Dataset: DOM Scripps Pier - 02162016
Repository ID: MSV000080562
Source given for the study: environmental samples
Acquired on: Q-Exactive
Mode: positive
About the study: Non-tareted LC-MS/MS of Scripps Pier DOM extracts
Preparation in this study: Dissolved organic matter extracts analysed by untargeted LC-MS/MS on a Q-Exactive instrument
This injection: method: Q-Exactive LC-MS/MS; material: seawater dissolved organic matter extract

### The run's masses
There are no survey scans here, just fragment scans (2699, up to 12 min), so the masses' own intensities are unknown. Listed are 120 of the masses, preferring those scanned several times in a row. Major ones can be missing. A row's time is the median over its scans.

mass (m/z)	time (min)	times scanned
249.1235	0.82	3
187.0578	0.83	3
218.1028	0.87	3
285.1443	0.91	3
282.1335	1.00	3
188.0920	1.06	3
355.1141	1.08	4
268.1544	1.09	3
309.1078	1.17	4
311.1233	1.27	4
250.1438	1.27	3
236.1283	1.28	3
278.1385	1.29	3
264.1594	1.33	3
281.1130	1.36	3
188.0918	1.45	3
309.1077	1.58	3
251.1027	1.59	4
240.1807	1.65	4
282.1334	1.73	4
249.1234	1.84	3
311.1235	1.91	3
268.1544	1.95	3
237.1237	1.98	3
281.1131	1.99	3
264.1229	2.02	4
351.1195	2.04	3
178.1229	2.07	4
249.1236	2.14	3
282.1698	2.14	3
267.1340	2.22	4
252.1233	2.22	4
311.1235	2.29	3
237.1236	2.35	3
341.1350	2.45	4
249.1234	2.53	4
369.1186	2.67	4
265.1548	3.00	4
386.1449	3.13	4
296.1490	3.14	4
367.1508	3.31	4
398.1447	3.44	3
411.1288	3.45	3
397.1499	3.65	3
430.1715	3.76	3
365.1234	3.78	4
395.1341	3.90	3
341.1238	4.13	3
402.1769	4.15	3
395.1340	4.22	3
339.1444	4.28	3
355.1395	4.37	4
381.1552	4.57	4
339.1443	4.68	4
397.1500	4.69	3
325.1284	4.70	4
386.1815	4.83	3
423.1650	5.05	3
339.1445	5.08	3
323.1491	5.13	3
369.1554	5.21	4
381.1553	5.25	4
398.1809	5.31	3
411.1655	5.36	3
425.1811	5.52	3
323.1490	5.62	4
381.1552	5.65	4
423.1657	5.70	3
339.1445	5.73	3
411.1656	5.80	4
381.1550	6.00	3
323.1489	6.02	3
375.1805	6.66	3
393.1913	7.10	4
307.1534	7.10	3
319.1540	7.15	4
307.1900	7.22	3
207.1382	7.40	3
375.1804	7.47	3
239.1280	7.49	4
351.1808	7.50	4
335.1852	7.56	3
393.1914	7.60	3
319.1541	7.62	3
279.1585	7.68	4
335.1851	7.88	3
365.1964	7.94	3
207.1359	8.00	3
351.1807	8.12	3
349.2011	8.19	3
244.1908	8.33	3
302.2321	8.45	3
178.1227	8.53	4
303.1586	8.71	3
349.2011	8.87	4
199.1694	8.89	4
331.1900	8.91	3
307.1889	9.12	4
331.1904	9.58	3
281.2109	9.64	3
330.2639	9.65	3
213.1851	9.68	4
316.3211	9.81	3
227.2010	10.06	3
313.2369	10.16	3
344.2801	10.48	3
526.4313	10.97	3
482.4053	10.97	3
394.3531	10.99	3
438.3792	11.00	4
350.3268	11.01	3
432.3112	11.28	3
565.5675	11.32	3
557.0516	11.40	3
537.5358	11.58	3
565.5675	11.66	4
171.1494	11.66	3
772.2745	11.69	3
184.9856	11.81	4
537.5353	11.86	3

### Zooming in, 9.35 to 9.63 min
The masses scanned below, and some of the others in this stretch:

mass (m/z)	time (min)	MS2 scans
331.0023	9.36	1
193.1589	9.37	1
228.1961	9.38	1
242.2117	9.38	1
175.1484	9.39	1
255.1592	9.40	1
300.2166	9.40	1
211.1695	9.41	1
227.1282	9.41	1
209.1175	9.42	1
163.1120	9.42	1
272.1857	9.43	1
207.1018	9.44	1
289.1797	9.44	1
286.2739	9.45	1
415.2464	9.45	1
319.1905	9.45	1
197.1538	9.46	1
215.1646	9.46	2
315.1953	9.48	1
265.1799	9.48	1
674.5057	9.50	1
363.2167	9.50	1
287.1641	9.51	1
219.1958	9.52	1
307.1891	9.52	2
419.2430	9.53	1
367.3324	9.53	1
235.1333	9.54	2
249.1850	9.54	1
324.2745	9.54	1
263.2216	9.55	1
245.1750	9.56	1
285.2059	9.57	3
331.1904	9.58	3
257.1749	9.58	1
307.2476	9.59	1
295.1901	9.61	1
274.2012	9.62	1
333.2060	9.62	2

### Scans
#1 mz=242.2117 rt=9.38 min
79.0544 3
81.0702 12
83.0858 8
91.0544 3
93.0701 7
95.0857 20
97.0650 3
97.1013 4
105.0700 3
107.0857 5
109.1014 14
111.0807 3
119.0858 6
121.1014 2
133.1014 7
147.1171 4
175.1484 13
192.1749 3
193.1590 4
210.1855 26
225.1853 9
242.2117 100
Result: Ion formula C14H28NO2+; adduct and structure open. Estimated probability 1.00.
Peaks:
242.2117 = C14H28NO2+ precursor
225.1853 = C14H25O2+ (loss of NH3)
210.1855 = C13H24NO+ (loss of CH4O)
193.1590 = C13H21O+
192.1749 = C13H22N+
175.1484 = C13H19+
147.1171 = C11H15+
133.1014 = C10H13+
121.1014 = C9H13+
119.0858 = C9H11+
111.0807 = C7H11O+ (loss of C7H17NO)
109.1014 = C8H13+ (loss of C6H15NO2)
107.0857 = C8H11+
105.0700 = C8H9+
97.1013 = C7H13+ (loss of C7H15NO2)
97.0650 = C6H9O+ (loss of C8H19NO)
95.0857 = C7H11+ (loss of C7H17NO2)
93.0701 = C7H9+
91.0544 = C7H7+
83.0858 = C6H11+ (loss of C8H17NO2)
81.0702 = C6H9+ (loss of C8H19NO2)
79.0544 = C6H7+

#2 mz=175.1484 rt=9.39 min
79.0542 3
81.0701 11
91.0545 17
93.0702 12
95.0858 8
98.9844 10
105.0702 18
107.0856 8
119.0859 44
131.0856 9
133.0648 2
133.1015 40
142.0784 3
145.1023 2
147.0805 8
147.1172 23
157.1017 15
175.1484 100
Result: Ion formula C13H19+; adduct and structure open. Possibly formed in the source. Estimated probability 1.00.
Peaks:
175.1484 = C13H19+ precursor
147.1172 = C11H15+ (loss of C2H4)
145.1023 = C11H13+ (loss of C2H6)
133.1015 = C10H13+ (loss of C3H6)
131.0856 = C10H11+ (loss of C3H8)
119.0859 = C9H11+ (loss of C4H8)
107.0856 = C8H11+ (loss of C5H8)
105.0702 = C8H9+ (loss of C5H10)
95.0858 = C7H11+ (loss of C6H8)
93.0702 = C7H9+ (loss of C6H10)
91.0545 = C7H7+ (loss of C6H12)
81.0701 = C6H9+ (loss of C7H10)
79.0542 = C6H7+ (loss of C7H12)

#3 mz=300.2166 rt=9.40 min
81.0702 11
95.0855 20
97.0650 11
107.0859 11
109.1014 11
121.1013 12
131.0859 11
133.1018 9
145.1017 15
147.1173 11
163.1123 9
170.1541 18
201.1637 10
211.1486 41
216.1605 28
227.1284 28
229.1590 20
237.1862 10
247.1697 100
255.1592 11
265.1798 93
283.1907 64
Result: Ion formula C16H30NO4+; adduct and structure open. Estimated probability 1.00.
Peaks:
283.1907 = C16H27O4+ (loss of NH3)
265.1798 = C16H25O3+ (loss of H2O + NH3)
255.1592 = C14H23O4+ (loss of C2H7N)
247.1697 = C16H23O2+ (loss of 2 H2O + NH3)
237.1862 = C15H25O2+ (loss of CH5NO2)
229.1590 = C16H21O+
227.1284 = C12H19O4+ (loss of C4H11N)
216.1605 = C11H22NO3+ (loss of C5H8O)
211.1486 = C16H19+
201.1637 = C15H21+
170.1541 = C10H20NO+ (loss of C6H10O3)
163.1123 = C11H15O+
147.1173 = C11H15+
145.1017 = C11H13+
133.1018 = C10H13+
131.0859 = C10H11+
121.1013 = C9H13+ (loss of C7H17NO4)
109.1014 = C8H13+ (loss of C8H17NO4)
107.0859 = C8H11+ (loss of C8H19NO4)
97.0650 = C6H9O+
95.0855 = C7H11+
81.0702 = C6H9+

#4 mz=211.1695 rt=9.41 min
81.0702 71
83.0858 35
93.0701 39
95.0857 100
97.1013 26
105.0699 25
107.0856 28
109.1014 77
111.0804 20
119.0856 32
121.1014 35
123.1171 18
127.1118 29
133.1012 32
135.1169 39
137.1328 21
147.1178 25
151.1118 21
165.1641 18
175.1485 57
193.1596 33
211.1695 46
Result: Ion formula C13H23O2+; adduct and structure open. Estimated probability 1.00.
Peaks:
211.1695 = C13H23O2+ precursor
193.1596 = C13H21O+ (loss of H2O)
175.1485 = C13H19+ (loss of 2 H2O)
165.1641 = C12H21+ (loss of CH2O2)
151.1118 = C10H15O+ (loss of C3H8O)
147.1178 = C11H15+
137.1328 = C10H17+ (loss of C3H6O2)
135.1169 = C10H15+ (loss of C3H8O2)
133.1012 = C10H13+
127.1118 = C8H15O+ (loss of C5H8O)
123.1171 = C9H15+ (loss of C4H8O2)
121.1014 = C9H13+ (loss of C4H10O2)
111.0804 = C7H11O+ (loss of C6H12O)
109.1014 = C8H13+ (loss of C5H10O2)
107.0856 = C8H11+ (loss of C5H12O2)
105.0699 = C8H9+
97.1013 = C7H13+ (loss of C6H10O2)
95.0857 = C7H11+ (loss of C6H12O2)
93.0701 = C7H9+ (loss of C6H14O2)
83.0858 = C6H11+ (loss of C7H12O2)
81.0702 = C6H9+ (loss of C7H14O2)

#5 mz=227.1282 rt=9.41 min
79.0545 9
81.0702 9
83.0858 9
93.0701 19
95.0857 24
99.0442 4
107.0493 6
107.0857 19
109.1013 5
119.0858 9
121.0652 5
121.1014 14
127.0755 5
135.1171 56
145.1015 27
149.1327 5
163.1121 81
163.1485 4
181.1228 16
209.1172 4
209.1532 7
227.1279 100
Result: Ion formula C12H19O4+; adduct and structure open. Estimated probability 1.00.
Peaks:
227.1279 = C12H19O4+ precursor
209.1172 = C12H17O3+ (loss of H2O)
181.1228 = C11H17O2+ (loss of CH2O2)
163.1121 = C11H15O+ (loss of CH2O2 + H2O)
149.1327 = C11H17+ (loss of CH2O4)
145.1015 = C11H13+
135.1171 = C10H15+ (loss of C2H4O4)
127.0755 = C7H11O2+ (loss of C5H8O2)
121.1014 = C9H13+ (loss of C3H6O4)
121.0652 = C8H9O+ (loss of C4H10O3)
119.0858 = C9H11+ (loss of C3H8O4)
109.1013 = C8H13+ (loss of C4H6O4)
107.0857 = C8H11+ (loss of C4H8O4)
107.0493 = C7H7O+ (loss of C5H12O3)
99.0442 = C5H7O2+ (loss of C7H12O2)
95.0857 = C7H11+ (loss of C5H8O4)
93.0701 = C7H9+ (loss of C5H10O4)
83.0858 = C6H11+ (loss of C6H8O4)
81.0702 = C6H9+ (loss of C6H10O4)
79.0545 = C6H7+ (loss of C6H12O4)

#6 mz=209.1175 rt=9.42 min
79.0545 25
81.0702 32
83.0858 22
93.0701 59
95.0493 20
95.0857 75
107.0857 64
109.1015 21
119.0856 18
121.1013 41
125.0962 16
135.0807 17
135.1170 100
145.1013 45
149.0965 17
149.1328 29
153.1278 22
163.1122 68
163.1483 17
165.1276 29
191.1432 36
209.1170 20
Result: Ion formula C12H17O3+; adduct and structure open. Estimated probability 1.00.
Peaks:
209.1170 = C12H17O3+ precursor
165.1276 = C11H17O+ (loss of CO2)
163.1122 = C11H15O+ (loss of CH2O2)
153.1278 = C10H17O+ (loss of C2O2)
149.0965 = C10H13O+ (loss of C2H4O2)
145.1013 = C11H13+ (loss of CH2O2 + H2O)
135.1170 = C10H15+ (loss of C2H2O3)
135.0807 = C9H11O+ (loss of C3H6O2)
125.0962 = C8H13O+ (loss of C4H4O2)
121.1013 = C9H13+ (loss of C3H4O3)
119.0856 = C9H11+ (loss of C3H6O3)
109.1015 = C8H13+ (loss of C4H4O3)
107.0857 = C8H11+ (loss of C4H6O3)
95.0857 = C7H11+ (loss of C5H6O3)
95.0493 = C6H7O+ (loss of C6H10O2)
93.0701 = C7H9+ (loss of C5H8O3)
83.0858 = C6H11+ (loss of C6H6O3)
81.0702 = C6H9+ (loss of C6H8O3)
79.0545 = C6H7+ (loss of C6H10O3)

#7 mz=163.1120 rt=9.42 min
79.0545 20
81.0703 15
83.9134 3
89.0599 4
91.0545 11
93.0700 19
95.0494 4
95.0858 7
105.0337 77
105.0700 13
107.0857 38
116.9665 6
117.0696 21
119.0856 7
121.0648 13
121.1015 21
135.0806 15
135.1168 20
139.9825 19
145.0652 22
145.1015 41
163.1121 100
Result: Ion formula C11H15O+; adduct and structure open. Estimated probability 1.00.
Peaks:
163.1121 = C11H15O+ precursor
145.1015 = C11H13+ (loss of H2O)
135.1168 = C10H15+ (loss of CO)
135.0806 = C9H11O+ (loss of C2H4)
121.1015 = C9H13+ (loss of C2H2O)
121.0648 = C8H9O+ (loss of C3H6)
119.0856 = C9H11+ (loss of C2H4O)
117.0696 = C9H9+ (loss of C2H6O)
107.0857 = C8H11+ (loss of C3H4O)
105.0700 = C8H9+ (loss of C3H6O)
105.0337 = C7H5O+ (loss of C4H10)
95.0858 = C7H11+ (loss of C4H4O)
95.0494 = C6H7O+ (loss of C5H8)
93.0700 = C7H9+ (loss of C4H6O)
91.0545 = C7H7+ (loss of C4H8O)
81.0703 = C6H9+ (loss of C5H6O)
79.0545 = C6H7+ (loss of C5H8O)

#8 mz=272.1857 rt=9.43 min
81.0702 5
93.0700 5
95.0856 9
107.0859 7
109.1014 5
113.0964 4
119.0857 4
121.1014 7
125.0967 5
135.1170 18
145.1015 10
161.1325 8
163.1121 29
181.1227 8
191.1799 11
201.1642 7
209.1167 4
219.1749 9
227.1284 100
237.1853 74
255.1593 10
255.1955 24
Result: Likely formula C14H22O4 ([M+NH4]+, ion C14H26NO4+). Estimated probability 0.94.
Peaks:
255.1593 = C14H23O4+ (loss of NH3)
227.1284 = C12H19O4+ (loss of C2H7N)
209.1167 = C12H17O3+
181.1227 = C11H17O2+ (loss of C3H9NO2)
163.1121 = C11H15O+
161.1325 = C12H17+
145.1015 = C11H13+
135.1170 = C10H15+ (loss of C4H11NO4)
125.0967 = C8H13O+ (loss of C6H13NO3)
121.1014 = C9H13+ (loss of C5H13NO4)
119.0857 = C9H11+
109.1014 = C8H13+ (loss of C6H13NO4)
107.0859 = C8H11+ (loss of C6H15NO4)
95.0856 = C7H11+ (loss of C7H15NO4)
93.0700 = C7H9+ (loss of C7H17NO4)
81.0702 = C6H9+ (loss of C8H17NO4)

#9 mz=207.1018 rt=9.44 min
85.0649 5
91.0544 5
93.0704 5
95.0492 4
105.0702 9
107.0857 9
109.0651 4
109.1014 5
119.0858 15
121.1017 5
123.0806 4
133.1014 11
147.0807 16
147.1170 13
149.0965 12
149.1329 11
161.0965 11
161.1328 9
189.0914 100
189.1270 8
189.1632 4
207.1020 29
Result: Ion formula C12H15O3+; adduct and structure open. Estimated probability 0.99.
Peaks:
207.1020 = C12H15O3+ precursor
189.0914 = C12H13O2+ (loss of H2O)
161.0965 = C11H13O+ (loss of CH2O2)
149.0965 = C10H13O+ (loss of C2H2O2)
147.0807 = C10H11O+ (loss of C2H4O2)
133.1014 = C10H13+ (loss of C2H2O3)
123.0806 = C8H11O+ (loss of C4H4O2)
121.1017 = C9H13+ (loss of C3H2O3)
119.0858 = C9H11+ (loss of C3H4O3)
109.1014 = C8H13+ (loss of C4H2O3)
109.0651 = C7H9O+ (loss of C5H6O2)
107.0857 = C8H11+ (loss of C4H4O3)
105.0702 = C8H9+ (loss of C4H6O3)
95.0492 = C6H7O+ (loss of C6H8O2)
93.0704 = C7H9+ (loss of C5H6O3)
91.0544 = C7H7+ (loss of C5H8O3)
85.0649 = C5H9O+ (loss of C7H6O2)

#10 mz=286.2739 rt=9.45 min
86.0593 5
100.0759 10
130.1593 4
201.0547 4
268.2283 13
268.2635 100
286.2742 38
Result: Likely formula C17H35NO2 ([M+H]+, ion C17H36NO2+). Estimated probability 0.86.
Peaks:
286.2742 = C17H36NO2+ precursor
268.2635 = C17H34NO+ (loss of H2O)
100.0759 = C5H10NO+ (loss of C12H26O)
86.0593 = C4H8NO+

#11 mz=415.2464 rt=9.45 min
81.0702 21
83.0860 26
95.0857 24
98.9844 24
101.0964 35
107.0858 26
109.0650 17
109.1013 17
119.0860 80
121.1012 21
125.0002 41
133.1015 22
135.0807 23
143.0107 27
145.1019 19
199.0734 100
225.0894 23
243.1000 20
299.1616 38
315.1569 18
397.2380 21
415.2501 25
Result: [M+H]+ of C18H39O8P; probably bis(2-butoxyethyl) 2-(3-hydroxybutoxy)ethyl phosphate, CCCCOCCOP(=O)(OCCOCCCC)OCCOCCC(C)O or a near isomer. Estimated probability 0.78. Likely class: Organic phosphoric acids and derivatives.
Peaks:
415.2501 = C18H40O8P+ precursor
315.1569 = C12H28O7P+ (loss of C6H12O)
299.1616 = C12H28O6P+ (loss of C6H12O2)
243.1000 = C8H20O6P+ (loss of C10H20O2)
225.0894 = C8H18O5P+ (loss of C10H22O3)
199.0734 = C6H16O5P+
145.1019 = C11H13+
143.0107 = C2H8O5P+
135.0807 = C9H11O+
133.1015 = C10H13+
125.0002 = C2H6O4P+
121.1012 = C9H13+
119.0860 = C9H11+
109.1013 = C8H13+
109.0650 = C7H9O+
107.0858 = C8H11+
101.0964 = C6H13O+
98.9844 = H4O4P+
95.0857 = C7H11+
83.0860 = C6H11+
81.0702 = C6H9+

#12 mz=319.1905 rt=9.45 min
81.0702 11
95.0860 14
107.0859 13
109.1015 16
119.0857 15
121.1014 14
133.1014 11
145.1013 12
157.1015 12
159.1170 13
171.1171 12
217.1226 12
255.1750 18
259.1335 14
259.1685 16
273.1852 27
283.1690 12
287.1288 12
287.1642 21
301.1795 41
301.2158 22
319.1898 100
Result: Ion formula C19H27O4+; adduct and structure open. Estimated probability 1.00.
Peaks:
319.1898 = C19H27O4+ precursor
301.1795 = C19H25O3+ (loss of H2O)
287.1642 = C18H23O3+ (loss of CH4O)
283.1690 = C19H23O2+ (loss of 2 H2O)
273.1852 = C18H25O2+ (loss of CH2O2)
259.1335 = C16H19O3+ (loss of C3H8O)
255.1750 = C18H23O+ (loss of CH2O2 + H2O)
217.1226 = C14H17O2+ (loss of C5H10O2)
171.1171 = C13H15+ (loss of C6H12O4)
159.1170 = C12H15+ (loss of C7H12O4)
157.1015 = C12H13+ (loss of C7H14O4)
145.1013 = C11H13+ (loss of C8H14O4)
133.1014 = C10H13+ (loss of C9H14O4)
121.1014 = C9H13+ (loss of C10H14O4)
119.0857 = C9H11+
109.1015 = C8H13+
107.0859 = C8H11+
95.0860 = C7H11+
81.0702 = C6H9+

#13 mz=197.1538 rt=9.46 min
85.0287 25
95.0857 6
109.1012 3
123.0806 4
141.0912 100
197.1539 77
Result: Ion formula C12H21O2+; adduct and structure open. Estimated probability 1.00.
Peaks:
197.1539 = C12H21O2+ precursor
141.0912 = C8H13O2+ (loss of C4H8)
123.0806 = C8H11O+ (loss of C4H10O)
95.0857 = C7H11+ (loss of C5H10O2)
85.0287 = C4H5O2+ (loss of C8H16)

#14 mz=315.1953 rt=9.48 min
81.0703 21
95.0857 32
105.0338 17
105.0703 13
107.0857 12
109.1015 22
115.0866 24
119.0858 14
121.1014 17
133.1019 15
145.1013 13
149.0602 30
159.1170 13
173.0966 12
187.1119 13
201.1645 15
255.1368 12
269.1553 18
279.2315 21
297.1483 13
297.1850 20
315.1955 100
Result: Ion formula C20H27O3+; adduct and structure open. Estimated probability 0.95.
Peaks:
315.1955 = C20H27O3+ precursor
297.1850 = C20H25O2+ (loss of H2O)
201.1645 = C15H21+ (loss of C5H6O3)
187.1119 = C13H15O+ (loss of C7H12O2)
173.0966 = C12H13O+ (loss of C8H14O2)
159.1170 = C12H15+ (loss of C8H12O3)
149.0602 = C9H9O2+ (loss of C11H18O)
145.1013 = C11H13+ (loss of C9H14O3)
133.1019 = C10H13+ (loss of C10H14O3)
121.1014 = C9H13+ (loss of C11H14O3)
119.0858 = C9H11+ (loss of C11H16O3)
109.1015 = C8H13+
107.0857 = C8H11+
105.0703 = C8H9+
105.0338 = C7H5O+
95.0857 = C7H11+
81.0703 = C6H9+
Ranked candidates for C20H28O4 [M+H-H2O]+:
4% CC1CC(O)C2(C)C(C(=O)O)=CCCC2C1(C)CCc1ccoc1
4% CC(C)(O)c1ccc2c(c1)C(O)CC1C(C)(C(=O)O)CCCC21C
3% CC(C)c1ccc2c(c1)C(OO)CC1C(C)(C(=O)O)CCCC21C
89% none of these

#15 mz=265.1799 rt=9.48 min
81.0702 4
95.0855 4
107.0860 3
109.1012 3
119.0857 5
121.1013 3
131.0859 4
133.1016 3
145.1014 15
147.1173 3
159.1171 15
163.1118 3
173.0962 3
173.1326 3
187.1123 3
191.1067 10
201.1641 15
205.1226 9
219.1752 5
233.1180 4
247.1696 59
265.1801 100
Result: Likely formula C16H24O3 ([M+H]+, ion C16H25O3+). Estimated probability 0.89.
Peaks:
265.1801 = C16H25O3+ precursor
247.1696 = C16H23O2+ (loss of H2O)
219.1752 = C15H23O+ (loss of CH2O2)
205.1226 = C13H17O2+ (loss of C3H8O)
201.1641 = C15H21+ (loss of CH2O2 + H2O)
191.1067 = C12H15O2+ (loss of C4H10O)
187.1123 = C13H15O+
173.1326 = C13H17+ (loss of C3H8O3)
163.1118 = C11H15O+ (loss of C5H10O2)
159.1171 = C12H15+ (loss of C4H10O3)
147.1173 = C11H15+ (loss of C5H10O3)
145.1014 = C11H13+ (loss of C5H12O3)
133.1016 = C10H13+ (loss of C6H12O3)
131.0859 = C10H11+ (loss of C6H14O3)
121.1013 = C9H13+ (loss of C7H12O3)
119.0857 = C9H11+ (loss of C7H14O3)
109.1012 = C8H13+ (loss of C8H12O3)
107.0860 = C8H11+ (loss of C8H14O3)
95.0855 = C7H11+ (loss of C9H14O3)
81.0702 = C6H9+ (loss of C10H16O3)

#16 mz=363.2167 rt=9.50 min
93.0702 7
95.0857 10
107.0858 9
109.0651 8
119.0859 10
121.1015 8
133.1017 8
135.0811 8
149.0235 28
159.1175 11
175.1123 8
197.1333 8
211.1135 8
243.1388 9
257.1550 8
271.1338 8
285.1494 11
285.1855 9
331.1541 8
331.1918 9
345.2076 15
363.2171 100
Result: Ion formula C21H31O5+; adduct and structure open. Estimated probability 0.99.
Peaks:
363.2171 = C21H31O5+ precursor
345.2076 = C21H29O4+ (loss of H2O)
331.1918 = C20H27O4+ (loss of CH4O)
285.1855 = C19H25O2+ (loss of C2H6O3)
285.1494 = C18H21O3+
257.1550 = C17H21O2+ (loss of C4H10O3)
243.1388 = C16H19O2+ (loss of C5H12O3)
197.1333 = C15H17+ (loss of C6H14O5)
175.1123 = C12H15O+ (loss of C9H16O4)
159.1175 = C12H15+
149.0235 = C8H5O3+
135.0811 = C9H11O+
133.1017 = C10H13+
121.1015 = C9H13+
119.0859 = C9H11+
109.0651 = C7H9O+
107.0858 = C8H11+
95.0857 = C7H11+
93.0702 = C7H9+

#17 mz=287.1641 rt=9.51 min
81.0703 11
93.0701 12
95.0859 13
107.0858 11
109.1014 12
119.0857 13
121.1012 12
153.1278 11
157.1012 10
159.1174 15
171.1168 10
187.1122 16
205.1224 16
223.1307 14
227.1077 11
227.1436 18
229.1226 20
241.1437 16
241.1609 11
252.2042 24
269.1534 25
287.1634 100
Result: Ion formula C18H23O3+; adduct and structure open. Estimated probability 0.99.
Peaks:
287.1634 = C18H23O3+ precursor
269.1534 = C18H21O2+ (loss of H2O)
229.1226 = C15H17O2+ (loss of C3H6O)
227.1436 = C16H19O+ (loss of C2H4O2)
227.1077 = C15H15O2+ (loss of C3H8O)
205.1224 = C13H17O2+ (loss of C5H6O)
187.1122 = C13H15O+ (loss of C5H8O2)
171.1168 = C13H15+ (loss of C5H8O3)
159.1174 = C12H15+ (loss of C6H8O3)
157.1012 = C12H13+ (loss of C6H10O3)
153.1278 = C10H17O+ (loss of C8H6O2)
121.1012 = C9H13+ (loss of C9H10O3)
119.0857 = C9H11+ (loss of C9H12O3)
109.1014 = C8H13+ (loss of C10H10O3)
107.0858 = C8H11+ (loss of C10H12O3)
95.0859 = C7H11+ (loss of C11H12O3)
93.0701 = C7H9+ (loss of C11H14O3)
81.0703 = C6H9+

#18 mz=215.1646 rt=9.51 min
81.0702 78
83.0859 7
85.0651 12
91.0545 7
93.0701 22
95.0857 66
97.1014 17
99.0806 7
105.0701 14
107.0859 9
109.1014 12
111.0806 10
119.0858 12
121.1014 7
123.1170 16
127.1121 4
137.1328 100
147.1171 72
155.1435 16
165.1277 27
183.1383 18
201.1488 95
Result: Likely formula C12H22O3 ([M+H]+, ion C12H23O3+). Estimated probability 0.99.
Peaks:
201.1488 = C11H21O3+ (loss of CH2)
183.1383 = C11H19O2+ (loss of CH4O)
165.1277 = C11H17O+
155.1435 = C10H19O+ (loss of C2H4O2)
147.1171 = C11H15+
137.1328 = C10H17+ (loss of C2H6O3)
123.1170 = C9H15+ (loss of C3H8O3)
121.1014 = C9H13+
119.0858 = C9H11+
111.0806 = C7H11O+ (loss of C5H12O2)
109.1014 = C8H13+ (loss of C4H10O3)
107.0859 = C8H11+
105.0701 = C8H9+
99.0806 = C6H11O+ (loss of C6H12O2)
97.1014 = C7H13+ (loss of C5H10O3)
95.0857 = C7H11+ (loss of C5H12O3)
93.0701 = C7H9+
91.0545 = C7H7+
85.0651 = C5H9O+ (loss of C7H14O2)
83.0859 = C6H11+ (loss of C6H12O3)
81.0702 = C6H9+ (loss of C6H14O3)

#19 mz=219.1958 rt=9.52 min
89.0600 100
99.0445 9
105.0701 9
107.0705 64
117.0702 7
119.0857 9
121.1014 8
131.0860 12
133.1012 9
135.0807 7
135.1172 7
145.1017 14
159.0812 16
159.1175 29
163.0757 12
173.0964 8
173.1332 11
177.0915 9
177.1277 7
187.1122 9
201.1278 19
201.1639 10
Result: Likely formula C12H26O3 ([M+H]+, ion C12H27O3+). Estimated probability 0.96.
Peaks:
135.1172 = C10H15+
121.1014 = C9H13+
107.0705 = C4H11O3+ (loss of C8H16)

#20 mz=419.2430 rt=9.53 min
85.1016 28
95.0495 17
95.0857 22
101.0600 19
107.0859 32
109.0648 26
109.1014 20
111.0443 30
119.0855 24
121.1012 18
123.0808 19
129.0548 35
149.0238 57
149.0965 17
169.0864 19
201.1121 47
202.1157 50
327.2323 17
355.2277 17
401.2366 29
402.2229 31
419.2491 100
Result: Mass differences fit CH2O2 + H2O to 355.2277. Small ions: 169.0864 C9H13O3+, 149.0965 C10H13O+, 129.0548 C6H9O3+, 123.0808 C8H11O+, 121.1012 C9H13+, 119.0855 C9H11+, 111.0443 C6H7O2+, 109.1014 C8H13+, 109.0648 C7H9O+, 107.0859 C8H11+, 101.0600 C5H9O2+, 95.0857 C7H11+, 95.0495 C6H7O+, 85.1016 C6H13+. No confident formula. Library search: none.

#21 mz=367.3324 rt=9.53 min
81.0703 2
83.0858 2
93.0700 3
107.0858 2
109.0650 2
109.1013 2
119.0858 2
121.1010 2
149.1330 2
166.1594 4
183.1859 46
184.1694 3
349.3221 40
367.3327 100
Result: Ion formula C22H43N2O2+; adduct and structure open. Estimated probability 0.98.
Peaks:
367.3327 = C22H43N2O2+ precursor
349.3221 = C22H41N2O+ (loss of H2O)
184.1694 = C11H22NO+ (loss of C11H21NO)
183.1859 = C11H23N2+ (loss of C11H20O2)
166.1594 = C11H20N+
149.1330 = C11H17+
121.1010 = C9H13+
107.0858 = C8H11+
93.0700 = C7H9+
81.0703 = C6H9+

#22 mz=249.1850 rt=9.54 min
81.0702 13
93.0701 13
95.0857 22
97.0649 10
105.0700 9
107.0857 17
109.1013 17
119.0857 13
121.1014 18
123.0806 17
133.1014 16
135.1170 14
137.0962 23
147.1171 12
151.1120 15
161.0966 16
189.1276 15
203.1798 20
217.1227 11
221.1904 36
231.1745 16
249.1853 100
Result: Ion formula C16H25O2+; adduct and structure open. Estimated probability 1.00.
Peaks:
249.1853 = C16H25O2+ precursor
231.1745 = C16H23O+ (loss of H2O)
221.1904 = C15H25O+ (loss of CO)
203.1798 = C15H23+ (loss of CH2O2)
189.1276 = C13H17O+ (loss of C3H8O)
161.0966 = C11H13O+ (loss of C5H12O)
151.1120 = C10H15O+ (loss of C6H10O)
147.1171 = C11H15+ (loss of C5H10O2)
137.0962 = C9H13O+ (loss of C7H12O)
135.1170 = C10H15+ (loss of C6H10O2)
133.1014 = C10H13+ (loss of C6H12O2)
123.0806 = C8H11O+ (loss of C8H14O)
121.1014 = C9H13+ (loss of C7H12O2)
119.0857 = C9H11+ (loss of C7H14O2)
109.1013 = C8H13+ (loss of C8H12O2)
107.0857 = C8H11+ (loss of C8H14O2)
105.0700 = C8H9+ (loss of C8H16O2)
97.0649 = C6H9O+ (loss of C10H16O)
95.0857 = C7H11+ (loss of C9H14O2)
93.0701 = C7H9+ (loss of C9H16O2)
81.0702 = C6H9+ (loss of C10H16O2)

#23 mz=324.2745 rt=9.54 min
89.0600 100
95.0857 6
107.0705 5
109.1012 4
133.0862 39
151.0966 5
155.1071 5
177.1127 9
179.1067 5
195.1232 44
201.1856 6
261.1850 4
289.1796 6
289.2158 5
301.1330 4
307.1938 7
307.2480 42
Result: Tentatively CCCCCCCCOCCOCCOCCOCCO (C16H34O5, [M+NH4]+). Estimated probability 0.70. Likely class: Organooxygen compounds.
Peaks:
307.2480 = C16H35O5+ (loss of NH3)
195.1232 = C8H19O5+ (loss of C8H19N)
177.1127 = C8H17O4+
155.1071 = C9H15O2+
151.0966 = C6H15O4+ (loss of C10H23NO)
133.0862 = C6H13O3+
107.0705 = C4H11O3+
95.0857 = C7H11+
89.0600 = C4H9O2+
Ranked candidates for C16H34O5 [M+NH4]+:
70% CCCCCCCCOCCOCCOCCOCCO
30% none of these

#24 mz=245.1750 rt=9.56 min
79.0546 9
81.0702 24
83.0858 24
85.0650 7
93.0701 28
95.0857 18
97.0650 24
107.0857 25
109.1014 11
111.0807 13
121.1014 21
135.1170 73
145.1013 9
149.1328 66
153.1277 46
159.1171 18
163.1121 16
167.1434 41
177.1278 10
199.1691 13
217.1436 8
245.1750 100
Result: Likely formula C13H24O4 ([M+H]+, ion C13H25O4+). Estimated probability 0.98.
Peaks:
245.1750 = C13H25O4+ precursor
217.1436 = C11H21O4+ (loss of C2H4)
199.1691 = C12H23O2+ (loss of CH2O2)
177.1278 = C12H17O+
167.1434 = C11H19O+ (loss of C2H6O3)
163.1121 = C11H15O+
159.1171 = C12H15+
153.1277 = C10H17O+ (loss of C3H8O3)
149.1328 = C11H17+
145.1013 = C11H13+
135.1170 = C10H15+
121.1014 = C9H13+
111.0807 = C7H11O+ (loss of C6H14O3)
109.1014 = C8H13+ (loss of C5H12O4)
107.0857 = C8H11+
97.0650 = C6H9O+ (loss of C7H16O3)
95.0857 = C7H11+ (loss of C6H14O4)
93.0701 = C7H9+
85.0650 = C5H9O+ (loss of C8H16O3)
83.0858 = C6H11+ (loss of C7H14O4)
81.0702 = C6H9+ (loss of C7H16O4)
79.0546 = C6H7+

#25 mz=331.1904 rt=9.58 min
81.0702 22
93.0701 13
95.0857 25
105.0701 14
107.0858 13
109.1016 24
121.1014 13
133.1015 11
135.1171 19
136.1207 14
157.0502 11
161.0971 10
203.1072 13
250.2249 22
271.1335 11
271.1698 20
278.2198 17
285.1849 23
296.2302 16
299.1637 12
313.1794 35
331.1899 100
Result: Ion formula C20H27O4+; adduct and structure open. Estimated probability 0.99.
Peaks:
331.1899 = C20H27O4+ precursor
313.1794 = C20H25O3+ (loss of H2O)
299.1637 = C19H23O3+ (loss of CH4O)
285.1849 = C19H25O2+ (loss of CH2O2)
271.1698 = C18H23O2+ (loss of C2H4O2)
271.1335 = C17H19O3+ (loss of C3H8O)
203.1072 = C13H15O2+ (loss of C7H12O2)
161.0971 = C11H13O+ (loss of C9H14O3)
157.0502 = C7H9O4+ (loss of C13H18)
135.1171 = C10H15+ (loss of C10H12O4)
133.1015 = C10H13+ (loss of C10H14O4)
121.1014 = C9H13+
109.1016 = C8H13+
107.0858 = C8H11+
105.0701 = C8H9+
95.0857 = C7H11+
93.0701 = C7H9+
81.0702 = C6H9+

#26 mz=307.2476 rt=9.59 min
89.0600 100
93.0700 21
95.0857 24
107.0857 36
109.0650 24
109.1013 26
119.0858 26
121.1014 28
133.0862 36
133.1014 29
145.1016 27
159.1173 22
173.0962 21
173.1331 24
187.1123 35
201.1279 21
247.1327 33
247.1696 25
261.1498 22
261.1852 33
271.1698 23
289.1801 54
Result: Comes out with scan 23, and together they fit one molecule, C16H34O5, as [M+NH4]+ there and [M+H]+ here. That would make the ion C16H35O5+.
Peaks:
159.1173 = C12H15+
145.1016 = C11H13+
133.1014 = C10H13+
133.0862 = C6H13O3+ (loss of C10H22O2)
121.1014 = C9H13+
119.0858 = C9H11+
109.1013 = C8H13+
109.0650 = C7H9O+
107.0857 = C8H11+
95.0857 = C7H11+
93.0700 = C7H9+
89.0600 = C4H9O2+

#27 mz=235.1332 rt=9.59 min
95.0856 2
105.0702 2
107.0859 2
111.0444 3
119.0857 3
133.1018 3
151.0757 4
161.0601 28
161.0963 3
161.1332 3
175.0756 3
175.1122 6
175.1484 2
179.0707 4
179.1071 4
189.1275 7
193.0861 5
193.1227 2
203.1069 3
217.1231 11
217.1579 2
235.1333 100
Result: Ion formula C14H19O3+; adduct and structure open. Estimated probability 1.00.
Peaks:
235.1333 = C14H19O3+ precursor
217.1231 = C14H17O2+ (loss of H2O)
203.1069 = C13H15O2+ (loss of CH4O)
193.1227 = C12H17O2+ (loss of C2H2O)
193.0861 = C11H13O3+ (loss of C3H6)
189.1275 = C13H17O+ (loss of CH2O2)
179.1071 = C11H15O2+ (loss of C3H4O)
179.0707 = C10H11O3+ (loss of C4H8)
175.1122 = C12H15O+ (loss of C2H4O2)
175.0756 = C11H11O2+ (loss of C3H8O)
161.1332 = C12H17+ (loss of C2H2O3)
161.0963 = C11H13O+ (loss of C3H6O2)
161.0601 = C10H9O2+ (loss of C4H10O)
151.0757 = C9H11O2+ (loss of C5H8O)
133.1018 = C10H13+ (loss of C4H6O3)
119.0857 = C9H11+ (loss of C5H8O3)
111.0444 = C6H7O2+ (loss of C8H12O)
107.0859 = C8H11+ (loss of C6H8O3)
105.0702 = C8H9+ (loss of C6H10O3)
95.0856 = C7H11+ (loss of C7H8O3)

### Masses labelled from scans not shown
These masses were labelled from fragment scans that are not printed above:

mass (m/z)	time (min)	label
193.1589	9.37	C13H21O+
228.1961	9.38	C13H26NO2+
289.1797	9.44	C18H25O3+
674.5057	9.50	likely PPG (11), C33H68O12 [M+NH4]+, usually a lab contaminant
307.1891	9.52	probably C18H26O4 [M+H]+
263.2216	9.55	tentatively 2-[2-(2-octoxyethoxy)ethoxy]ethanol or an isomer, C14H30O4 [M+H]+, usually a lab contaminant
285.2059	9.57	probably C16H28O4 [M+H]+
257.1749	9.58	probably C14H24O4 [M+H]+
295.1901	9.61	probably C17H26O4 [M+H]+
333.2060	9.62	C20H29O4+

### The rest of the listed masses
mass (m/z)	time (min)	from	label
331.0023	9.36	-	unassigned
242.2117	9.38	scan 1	C14H28NO2+
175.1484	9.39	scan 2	C13H19+
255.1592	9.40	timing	probably [M+H]+ of the molecule that gives 272.1857 (C14H22O4)
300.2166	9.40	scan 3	C16H30NO4+
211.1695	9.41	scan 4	C13H23O2+
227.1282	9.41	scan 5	C12H19O4+
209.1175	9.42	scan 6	C12H17O3+
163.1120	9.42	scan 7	C11H15O+
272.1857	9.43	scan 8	probably C14H22O4 [M+NH4]+
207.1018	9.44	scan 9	C12H15O3+
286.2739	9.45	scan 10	probably C17H35NO2 [M+H]+
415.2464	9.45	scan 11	likely bis(2-butoxyethyl) 2-(3-hydroxybutoxy)ethyl phosphate or an isomer, C18H39O8P [M+H]+, usually a lab contaminant
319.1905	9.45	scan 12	C19H27O4+
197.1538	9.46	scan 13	C12H21O2+
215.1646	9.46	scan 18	probably C12H22O3 [M+H]+
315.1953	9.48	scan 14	C20H27O3+
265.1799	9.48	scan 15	probably C16H24O3 [M+H]+
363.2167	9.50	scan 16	C21H31O5+
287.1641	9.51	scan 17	C18H23O3+
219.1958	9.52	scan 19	probably C12H26O3 [M+H]+
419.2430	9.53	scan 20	unassigned
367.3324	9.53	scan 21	C22H43N2O2+
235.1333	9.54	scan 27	C14H19O3+
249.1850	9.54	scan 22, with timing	probably [M+H-2H2O]+ of the molecule that gives 285.2059 (C16H28O4)
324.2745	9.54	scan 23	tentatively CCCCCCCCOCCOCCOCCOCCO, C16H34O5 [M+NH4]+, usually a lab contaminant
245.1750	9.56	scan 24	probably C13H24O4 [M+H]+
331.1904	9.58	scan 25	C20H27O4+
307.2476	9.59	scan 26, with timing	probably [M+H]+ of the molecule that gives 324.2745 (tentatively CCCCCCCCOCCOCCOCCOCCO), usually a lab contaminant
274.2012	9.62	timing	probably [M+NH4]+ of the molecule that gives 257.1749 (C14H24O4)

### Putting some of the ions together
- At 9.43 min, 2 masses probably come from one molecule, C14H22O4: 272.1857 [M+NH4]+ and 255.1592 [M+H]+.
- At 9.54 min, 2 masses probably come from one molecule, tentatively CCCCCCCCOCCOCCOCCOCCO (C16H34O5), usually a lab contaminant: 324.2745 [M+NH4]+ and 307.2476 [M+H]+.
- At 9.57 min, 2 masses probably come from one molecule, C16H28O4: 285.2059 [M+H]+ and 249.1850 [M+H-2H2O]+.
- At 9.58 min, 2 masses probably come from one molecule, C14H24O4: 257.1749 [M+H]+ and 274.2012 [M+NH4]+.